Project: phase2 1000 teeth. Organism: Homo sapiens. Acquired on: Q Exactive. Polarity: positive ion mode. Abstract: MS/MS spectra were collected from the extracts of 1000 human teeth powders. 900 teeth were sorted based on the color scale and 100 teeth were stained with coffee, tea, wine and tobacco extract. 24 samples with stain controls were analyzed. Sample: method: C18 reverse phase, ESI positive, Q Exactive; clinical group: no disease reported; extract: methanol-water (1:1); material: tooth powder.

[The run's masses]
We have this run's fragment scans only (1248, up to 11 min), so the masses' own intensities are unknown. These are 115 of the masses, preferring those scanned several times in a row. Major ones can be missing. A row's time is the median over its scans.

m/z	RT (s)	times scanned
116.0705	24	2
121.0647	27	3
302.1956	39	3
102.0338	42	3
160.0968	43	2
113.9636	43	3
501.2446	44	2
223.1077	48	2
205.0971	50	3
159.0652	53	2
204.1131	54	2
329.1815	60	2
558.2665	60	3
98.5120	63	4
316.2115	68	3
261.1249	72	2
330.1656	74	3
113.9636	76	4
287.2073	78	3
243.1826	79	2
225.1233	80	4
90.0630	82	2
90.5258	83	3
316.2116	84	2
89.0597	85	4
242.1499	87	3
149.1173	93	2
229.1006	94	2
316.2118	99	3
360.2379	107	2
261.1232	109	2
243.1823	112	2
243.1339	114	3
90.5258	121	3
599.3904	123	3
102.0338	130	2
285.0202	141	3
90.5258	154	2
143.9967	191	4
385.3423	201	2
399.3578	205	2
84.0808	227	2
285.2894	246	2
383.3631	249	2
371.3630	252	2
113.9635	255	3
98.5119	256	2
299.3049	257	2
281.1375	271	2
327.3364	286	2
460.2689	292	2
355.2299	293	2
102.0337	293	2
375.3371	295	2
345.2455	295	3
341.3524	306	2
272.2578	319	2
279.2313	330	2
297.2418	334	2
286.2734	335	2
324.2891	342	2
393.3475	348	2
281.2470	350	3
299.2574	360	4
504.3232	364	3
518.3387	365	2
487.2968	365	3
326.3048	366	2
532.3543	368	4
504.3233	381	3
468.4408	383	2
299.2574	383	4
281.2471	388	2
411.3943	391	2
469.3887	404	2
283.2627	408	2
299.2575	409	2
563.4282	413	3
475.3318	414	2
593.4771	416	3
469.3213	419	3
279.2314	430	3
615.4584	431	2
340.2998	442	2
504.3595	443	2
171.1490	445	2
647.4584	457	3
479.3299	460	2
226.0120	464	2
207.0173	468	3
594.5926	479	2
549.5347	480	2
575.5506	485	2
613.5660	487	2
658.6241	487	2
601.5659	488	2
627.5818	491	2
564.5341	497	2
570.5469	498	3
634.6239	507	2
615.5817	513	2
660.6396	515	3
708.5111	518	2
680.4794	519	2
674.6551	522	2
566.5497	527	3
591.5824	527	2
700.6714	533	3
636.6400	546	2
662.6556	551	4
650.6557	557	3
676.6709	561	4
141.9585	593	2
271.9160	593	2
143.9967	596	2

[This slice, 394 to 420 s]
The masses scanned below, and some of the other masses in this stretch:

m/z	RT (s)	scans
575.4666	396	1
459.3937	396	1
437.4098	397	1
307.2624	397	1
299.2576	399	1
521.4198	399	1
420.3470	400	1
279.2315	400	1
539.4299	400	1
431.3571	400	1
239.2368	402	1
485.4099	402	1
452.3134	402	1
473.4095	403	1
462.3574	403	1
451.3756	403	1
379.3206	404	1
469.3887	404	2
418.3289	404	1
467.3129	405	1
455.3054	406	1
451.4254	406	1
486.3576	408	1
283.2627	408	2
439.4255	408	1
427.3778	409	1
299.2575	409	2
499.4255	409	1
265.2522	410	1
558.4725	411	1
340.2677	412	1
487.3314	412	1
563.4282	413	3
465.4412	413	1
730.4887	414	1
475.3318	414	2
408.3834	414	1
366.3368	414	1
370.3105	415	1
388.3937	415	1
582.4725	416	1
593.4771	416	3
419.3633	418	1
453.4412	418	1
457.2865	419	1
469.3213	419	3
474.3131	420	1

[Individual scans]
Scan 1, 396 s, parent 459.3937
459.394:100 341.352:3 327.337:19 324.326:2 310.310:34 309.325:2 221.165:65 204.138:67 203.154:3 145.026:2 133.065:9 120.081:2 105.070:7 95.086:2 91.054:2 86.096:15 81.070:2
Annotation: Ion C29H51N2O2+, likely [M+H]+ of C29H50N2O2; structure open.
Candidates for C29H50N2O2 [M+H]+, with the chance of each:
CCCCCCCCCCCCCCCC(=O)NCCCCNC(=O)CCc1ccccc1 (in silico) (0.19)
none of these (0.81)
Assigned peaks:
86.096 = C5H12N+
105.070 = C8H9+
133.065 = C9H9O+
203.154 = C13H19N2+
204.138 = C13H18NO+
221.165 = C13H21N2O+
310.310 = C20H40NO+ (C9H11NO lost)
327.337 = C20H43N2O+ (C9H8O lost)
459.394 = C29H51N2O2+ (precursor)

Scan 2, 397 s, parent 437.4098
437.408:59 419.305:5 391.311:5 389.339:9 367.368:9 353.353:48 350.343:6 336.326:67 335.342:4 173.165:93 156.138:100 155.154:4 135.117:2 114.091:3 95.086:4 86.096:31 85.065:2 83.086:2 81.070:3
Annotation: Formula candidates: C27H53N2O2+ 0.62. The first would be C27H52N2O2 as [M+H]+. Under C27H53N2O2+: peaks explained: 367.368 C23H47N2O+, 353.353 C22H45N2O+, 350.343 C23H44NO+, 336.326 C22H42NO+, 335.342 C22H43N2+, 173.165 C9H21N2O+, 156.138 C9H18NO+, 155.154 C9H19N2+, 86.096 C5H12N+.

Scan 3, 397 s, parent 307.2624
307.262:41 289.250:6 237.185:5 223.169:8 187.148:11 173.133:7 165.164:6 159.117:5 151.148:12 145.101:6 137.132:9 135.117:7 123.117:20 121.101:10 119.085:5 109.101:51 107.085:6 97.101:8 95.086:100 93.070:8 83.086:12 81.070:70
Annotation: FA 20:3, C20H34O2, [M+H]+ (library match).
Assigned peaks:
81.070 = C6H9+
83.086 = C6H11+
93.070 = C7H9+
95.086 = C7H11+
97.101 = C7H13+
107.085 = C8H11+
109.101 = C8H13+ (C12H22O2 lost)
119.085 = C9H11+ (C11H24O2 lost)
121.101 = C9H13+ (C11H22O2 lost)
123.117 = C9H15+ (C11H20O2 lost)
135.117 = C10H15+ (C10H20O2 lost)
137.132 = C10H17+ (C10H18O2 lost)
145.101 = C11H13+
151.148 = C11H19+ (C9H16O2 lost)
159.117 = C12H15+
165.164 = C12H21+ (C8H14O2 lost)
223.169 = C14H23O2+ (C6H12 lost)
237.185 = C15H25O2+ (C5H10 lost)
307.262 = C20H35O2+ (precursor)

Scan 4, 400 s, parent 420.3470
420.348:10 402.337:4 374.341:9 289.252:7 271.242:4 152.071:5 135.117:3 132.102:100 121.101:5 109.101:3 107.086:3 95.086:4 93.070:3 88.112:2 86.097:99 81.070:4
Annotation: Ion C26H46NO3+, likely [M+H]+ of C26H45NO3; structure open.
Assigned peaks:
81.070 = C6H9+
86.097 = C5H12N+
121.101 = C9H13+
132.102 = C6H14NO2+
152.071 = C8H10NO2+
289.252 = C20H33O+ (C6H13NO2 lost)
374.341 = C25H44NO+ (CH2O2 lost)
402.337 = C26H44NO2+ (H2O lost)
420.348 = C26H46NO3+ (precursor)

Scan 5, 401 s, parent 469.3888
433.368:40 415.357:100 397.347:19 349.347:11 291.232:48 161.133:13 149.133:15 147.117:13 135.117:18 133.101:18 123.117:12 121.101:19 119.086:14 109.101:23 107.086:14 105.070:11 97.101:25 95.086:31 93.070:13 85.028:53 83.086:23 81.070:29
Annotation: Tentative composition C28H53O5+.
Assigned peaks:
81.070 = C6H9+
83.086 = C6H11+
85.028 = C4H5O2+
93.070 = C7H9+
95.086 = C7H11+
97.101 = C7H13+
105.070 = C8H9+
107.086 = C8H11+
109.101 = C8H13+
119.086 = C9H11+
121.101 = C9H13+
123.117 = C9H15+
133.101 = C10H13+
135.117 = C10H15+
147.117 = C11H15+
149.133 = C11H17+
161.133 = C12H17+
349.347 = C24H45O+ (C4H8O4 lost)
397.347 = C28H45O+
415.357 = C28H47O2+ (3 H2O lost)
433.368 = C28H49O3+ (2 H2O lost)

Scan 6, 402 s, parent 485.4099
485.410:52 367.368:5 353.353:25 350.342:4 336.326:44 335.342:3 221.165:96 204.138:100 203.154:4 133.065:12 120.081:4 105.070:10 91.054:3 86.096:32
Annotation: Tentative composition C31H53N2O2+.
Assigned peaks:
86.096 = C5H12N+
105.070 = C8H9+
133.065 = C9H9O+
204.138 = C13H18NO+
221.165 = C13H21N2O+
336.326 = C22H42NO+ (C9H11NO lost)
353.353 = C22H45N2O+ (C9H8O lost)
367.368 = C23H47N2O+ (C8H6O lost)
485.410 = C31H53N2O2+ (precursor)

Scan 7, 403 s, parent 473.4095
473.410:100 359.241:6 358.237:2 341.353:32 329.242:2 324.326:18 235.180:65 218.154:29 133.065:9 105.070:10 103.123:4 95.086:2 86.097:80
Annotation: Ion C30H53N2O2+, likely [M+H]+ of C30H52N2O2; structure open. Class: Benzene and substituted derivatives.
Candidates for C30H52N2O2 [M+H]+, with the chance of each:
CCCCCCCCCCCCCCCC(=O)NCCCCCNC(=O)CCc1ccccc1 (in silico) (0.23)
none of these (0.77)
Assigned peaks:
86.097 = C5H12N+
103.123 = C5H15N2+
105.070 = C8H9+
133.065 = C9H9O+
218.154 = C14H20NO+
235.180 = C14H23N2O+
324.326 = C21H42NO+ (C9H11NO lost)
341.353 = C21H45N2O+ (C9H8O lost)
473.410 = C30H53N2O2+ (precursor)

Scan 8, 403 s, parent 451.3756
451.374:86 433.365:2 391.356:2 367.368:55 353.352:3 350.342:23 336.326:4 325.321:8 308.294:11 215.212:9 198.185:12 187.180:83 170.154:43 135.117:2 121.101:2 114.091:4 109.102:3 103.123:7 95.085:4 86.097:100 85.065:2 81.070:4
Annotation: Fragments with one fitting formula: 170.154 C10H20NO+, 103.123 C5H15N2+, 86.097 C5H12N+. Often a marker: 86.097 (leucine or isoleucine immonium); isomers are possible.

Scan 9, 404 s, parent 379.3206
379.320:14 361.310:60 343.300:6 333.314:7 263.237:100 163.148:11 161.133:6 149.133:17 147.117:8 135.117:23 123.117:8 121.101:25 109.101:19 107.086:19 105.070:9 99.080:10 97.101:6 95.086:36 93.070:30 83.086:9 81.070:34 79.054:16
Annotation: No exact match. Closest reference: FA 18:3;O ([M+H]+ 295.2268), shifted by +84.0939 (+C6H12). 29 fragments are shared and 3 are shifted. Likely C24H42O3, observed as [M+H]+. Reads as C6H12 more (longer chain). The link is tentative.
Assigned peaks:
79.054 = C6H7+
81.070 = C6H9+
83.086 = C6H11+
93.070 = C7H9+
95.086 = C7H11+
97.101 = C7H13+
99.080 = C6H11O+
105.070 = C8H9+
107.086 = C8H11+
109.101 = C8H13+
121.101 = C9H13+
123.117 = C9H15+
135.117 = C10H15+
147.117 = C11H15+
149.133 = C11H17+
161.133 = C12H17+
163.148 = C12H19+
263.237 = C18H31O+ (C6H12O2 lost)
361.310 = C24H41O2+ (H2O lost)
379.320 = C24H43O3+ (precursor)

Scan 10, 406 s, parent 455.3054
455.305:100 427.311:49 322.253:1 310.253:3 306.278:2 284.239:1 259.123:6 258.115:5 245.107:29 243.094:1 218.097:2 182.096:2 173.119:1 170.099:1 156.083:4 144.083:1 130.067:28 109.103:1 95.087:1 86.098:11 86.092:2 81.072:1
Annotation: Tentative composition C31H39N2O+.
Assigned peaks:
245.107 = C17H13N2+
258.115 = C18H14N2+•
259.123 = C18H15N2+ (C13H24O lost)
310.253 = C22H32N+ (C9H7NO lost)
427.311 = C30H39N2+ (CO lost)
455.305 = C31H39N2O+ (precursor)

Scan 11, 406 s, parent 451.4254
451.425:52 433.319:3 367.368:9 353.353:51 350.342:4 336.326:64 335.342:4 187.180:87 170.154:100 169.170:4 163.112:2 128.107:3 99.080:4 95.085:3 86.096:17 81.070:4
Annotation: Ion C28H55N2O2+, likely [M+H]+ of C28H54N2O2; structure open.
Assigned peaks:
86.096 = C5H12N+
170.154 = C10H20NO+
187.180 = C10H23N2O+
335.342 = C22H43N2+ (C6H12O2 lost)
336.326 = C22H42NO+ (C6H13NO lost)
353.353 = C22H45N2O+ (C6H10O lost)
367.368 = C23H47N2O+ (C5H8O lost)
451.425 = C28H55N2O2+ (precursor)

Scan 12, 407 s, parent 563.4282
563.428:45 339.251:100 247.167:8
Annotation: Tentative composition C32H60NaO6+.
Assigned peaks:
247.167 = C14H24NaO2+
339.251 = C18H36NaO4+
563.428 = C32H60NaO6+ (precursor)

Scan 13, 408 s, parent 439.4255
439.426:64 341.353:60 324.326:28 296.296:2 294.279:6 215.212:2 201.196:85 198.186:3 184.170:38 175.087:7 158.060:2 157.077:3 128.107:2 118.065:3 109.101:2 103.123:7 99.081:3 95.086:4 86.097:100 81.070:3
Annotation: Ion C27H55N2O2+, likely [M+H]+ of C27H54N2O2; structure open.
Assigned peaks:
86.097 = C5H12N+
95.086 = C7H11+
103.123 = C5H15N2+
184.170 = C11H22NO+
201.196 = C11H25N2O+
294.279 = C19H36NO+ (C8H19NO lost)
324.326 = C21H42NO+ (C6H13NO lost)
341.353 = C21H45N2O+ (C6H10O lost)
439.426 = C27H55N2O2+ (precursor)

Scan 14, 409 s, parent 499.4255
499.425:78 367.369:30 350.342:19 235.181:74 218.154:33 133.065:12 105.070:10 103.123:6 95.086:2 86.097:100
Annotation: Ion C32H55N2O2+, likely [M+H]+ of C32H54N2O2; structure open.
Candidates for C32H54N2O2 [M+H]+, with the chance of each:
CCCCCCCCC=CCCCCCCCC(=O)NCCCCCNC(=O)CCc1ccccc1 (in silico) (0.19)
none of these (0.81)
Assigned peaks:
86.097 = C5H12N+
103.123 = C5H15N2+
105.070 = C8H9+
133.065 = C9H9O+
218.154 = C14H20NO+
235.181 = C14H23N2O+
350.342 = C23H44NO+ (C9H11NO lost)
367.369 = C23H47N2O+ (C9H8O lost)
499.425 = C32H55N2O2+ (precursor)

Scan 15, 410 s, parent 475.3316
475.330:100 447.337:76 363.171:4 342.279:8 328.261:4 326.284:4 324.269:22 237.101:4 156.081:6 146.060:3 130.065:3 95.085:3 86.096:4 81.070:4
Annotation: Tentative composition C31H43N2O2+.
Assigned peaks:
81.070 = C6H9+
86.096 = C5H12N+
146.060 = C9H8NO+
156.081 = C11H10N+
237.101 = C15H13N2O+
324.269 = C23H34N+ (C8H9NO2 lost)
326.284 = C23H36N+ (C8H7NO2 lost)
342.279 = C23H36NO+ (C8H7NO lost)
447.337 = C30H43N2O+ (CO lost)
475.330 = C31H43N2O2+ (precursor)

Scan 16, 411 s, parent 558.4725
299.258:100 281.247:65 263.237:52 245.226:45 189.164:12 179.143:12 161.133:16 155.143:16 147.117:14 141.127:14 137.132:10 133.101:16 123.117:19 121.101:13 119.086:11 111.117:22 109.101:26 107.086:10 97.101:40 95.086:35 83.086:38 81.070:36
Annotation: Ion C32H64NO6+, likely [M+NH4]+ of C32H60O6; structure open.
Assigned peaks:
81.070 = C6H9+
83.086 = C6H11+
95.086 = C7H11+
97.101 = C7H13+
107.086 = C8H11+
109.101 = C8H13+
111.117 = C8H15+
119.086 = C9H11+
121.101 = C9H13+
123.117 = C9H15+
133.101 = C10H13+
137.132 = C10H17+
141.127 = C9H17O+
147.117 = C11H15+
155.143 = C10H19O+
161.133 = C12H17+
179.143 = C12H19O+
189.164 = C14H21+
245.226 = C18H29+
263.237 = C18H31O+
281.247 = C18H33O2+
299.258 = C18H35O3+

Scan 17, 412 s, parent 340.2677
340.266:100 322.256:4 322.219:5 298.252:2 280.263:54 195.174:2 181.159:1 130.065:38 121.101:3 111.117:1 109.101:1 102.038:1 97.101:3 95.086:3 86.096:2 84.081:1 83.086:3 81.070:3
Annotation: Formula candidates: C20H38NOS+ 0.74. The first would be C20H37NOS as [M+H]+. Under C20H38NOS+: fragment formulas: 322.256 C20H36NS+, 280.263 C18H34NO+, 121.101 C9H13+, 97.101 C7H13+, 95.086 C7H11+, 83.086 C6H11+, 81.070 C6H9+.

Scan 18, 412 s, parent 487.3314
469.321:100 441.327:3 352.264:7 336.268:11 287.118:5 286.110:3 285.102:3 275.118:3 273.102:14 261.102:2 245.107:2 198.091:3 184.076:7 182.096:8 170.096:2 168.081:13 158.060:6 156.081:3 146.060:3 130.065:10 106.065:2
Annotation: Ion C32H43N2O2+; neutral C32H42N2O2, RDBE 13; structure open.
Assigned peaks:
130.065 = C9H8N+
158.060 = C10H8NO+
168.081 = C12H10N+
182.096 = C13H12N+
184.076 = C12H10NO+
273.102 = C18H13N2O+
287.118 = C19H15N2O+
336.268 = C24H34N+ (C8H9NO2 lost)
352.264 = C24H34NO+ (C8H9NO lost)
469.321 = C32H41N2O+ (H2O lost)

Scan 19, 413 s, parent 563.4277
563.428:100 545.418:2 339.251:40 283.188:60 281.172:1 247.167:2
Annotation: Appears at about the same time as scan 16, and together they fit one molecule, C32H60O6, as [M+NH4]+ there and [M+Na]+ here. That would make the ion C32H60NaO6+.
Assigned peaks:
283.188 = C14H28NaO4+
339.251 = C18H36NaO4+
563.428 = C32H60NaO6+ (precursor)

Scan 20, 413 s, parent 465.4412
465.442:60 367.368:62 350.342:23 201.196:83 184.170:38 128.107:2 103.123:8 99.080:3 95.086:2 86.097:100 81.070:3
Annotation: Ion C29H57N2O2+, likely [M+H]+ of C29H56N2O2; structure open.
Assigned peaks:
86.097 = C5H12N+
103.123 = C5H15N2+
184.170 = C11H22NO+
201.196 = C11H25N2O+
350.342 = C23H44NO+ (C6H13NO lost)
367.368 = C23H47N2O+ (C6H10O lost)
465.442 = C29H57N2O2+ (precursor)

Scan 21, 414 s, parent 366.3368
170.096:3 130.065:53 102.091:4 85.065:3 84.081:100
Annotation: Ion C23H44NO2+, likely [M+H]+ of C23H43NO2; structure open.
Candidates for C23H43NO2 [M+H]+, with the chance of each:
CCCCCCCCC=CCCCCCCCC(=O)NCCCC(C)=O (in silico) (0.20)
CCCCCCCCC=CCCCCCCCC(=O)NCCCCC=O (in silico) (0.03)
none of these (0.77)
Assigned peaks:
84.081 = C5H10N+
102.091 = C5H12NO+

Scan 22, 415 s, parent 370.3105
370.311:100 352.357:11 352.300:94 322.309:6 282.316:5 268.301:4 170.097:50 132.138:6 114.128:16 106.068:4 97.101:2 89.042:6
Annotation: Tentative composition C25H40NO+.
Assigned peaks:
114.128 = C7H16N+
132.138 = C7H18NO+
170.097 = C12H12N+
352.300 = C25H38N+ (H2O lost)
370.311 = C25H40NO+ (precursor)

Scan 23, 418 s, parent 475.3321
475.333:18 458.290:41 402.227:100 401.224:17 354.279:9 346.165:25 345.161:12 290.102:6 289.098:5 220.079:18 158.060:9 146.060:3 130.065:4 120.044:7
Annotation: Tentative composition C31H43N2O2+. This scan alone may not settle the call.

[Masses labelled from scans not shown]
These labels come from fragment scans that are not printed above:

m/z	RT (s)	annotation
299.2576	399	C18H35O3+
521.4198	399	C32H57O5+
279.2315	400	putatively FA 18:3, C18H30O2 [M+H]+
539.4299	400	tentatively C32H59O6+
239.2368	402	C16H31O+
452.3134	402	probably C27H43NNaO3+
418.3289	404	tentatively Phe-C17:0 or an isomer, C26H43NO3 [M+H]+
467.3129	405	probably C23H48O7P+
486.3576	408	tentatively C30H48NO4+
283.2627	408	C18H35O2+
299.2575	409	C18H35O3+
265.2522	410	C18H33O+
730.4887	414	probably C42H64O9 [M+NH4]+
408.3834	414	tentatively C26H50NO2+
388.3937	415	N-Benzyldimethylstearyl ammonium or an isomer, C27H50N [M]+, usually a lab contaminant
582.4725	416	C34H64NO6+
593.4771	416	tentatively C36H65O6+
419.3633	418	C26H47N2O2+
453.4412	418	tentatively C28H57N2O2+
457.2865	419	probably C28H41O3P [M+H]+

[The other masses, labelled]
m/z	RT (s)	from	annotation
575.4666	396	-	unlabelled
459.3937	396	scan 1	probably C29H50N2O2 [M+H]+
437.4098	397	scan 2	unlabelled
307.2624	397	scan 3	putatively FA 20:3, C20H34O2 [M+H]+
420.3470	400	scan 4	probably C26H45NO3 [M+H]+
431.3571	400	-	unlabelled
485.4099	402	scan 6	tentatively C31H53N2O2+
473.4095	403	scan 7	probably C30H52N2O2 [M+H]+
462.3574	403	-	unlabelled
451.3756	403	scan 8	unlabelled
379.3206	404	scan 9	probably C24H42O3 [M+H]+
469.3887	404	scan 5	tentatively C28H53O5+
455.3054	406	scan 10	tentatively C31H39N2O+
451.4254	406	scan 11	probably C28H54N2O2 [M+H]+
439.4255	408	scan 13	probably C27H54N2O2 [M+H]+
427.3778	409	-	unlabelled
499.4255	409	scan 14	probably C32H54N2O2 [M+H]+
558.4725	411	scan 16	probably C32H60O6 [M+NH4]+
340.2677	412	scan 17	unlabelled
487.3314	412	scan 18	C32H43N2O2+
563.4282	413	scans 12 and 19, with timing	probably [M+Na]+ of the molecule that gives 558.4725 (C32H60O6)
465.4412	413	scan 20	probably C29H56N2O2 [M+H]+
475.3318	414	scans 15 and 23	tentatively C31H43N2O2+
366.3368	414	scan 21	probably C23H43NO2 [M+H]+
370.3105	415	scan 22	tentatively C25H40NO+
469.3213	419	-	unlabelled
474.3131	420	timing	probably [M+NH4]+ of the molecule that gives 457.2865 (C28H41O3P)

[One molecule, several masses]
- At 411 s, 2 masses probably come from one molecule, C32H60O6: 558.4725 [M+NH4]+ and 563.4282 [M+Na]+.
- At 419 s, 2 masses probably come from one molecule, C28H41O3P: 457.2865 [M+H]+ and 474.3131 [M+NH4]+.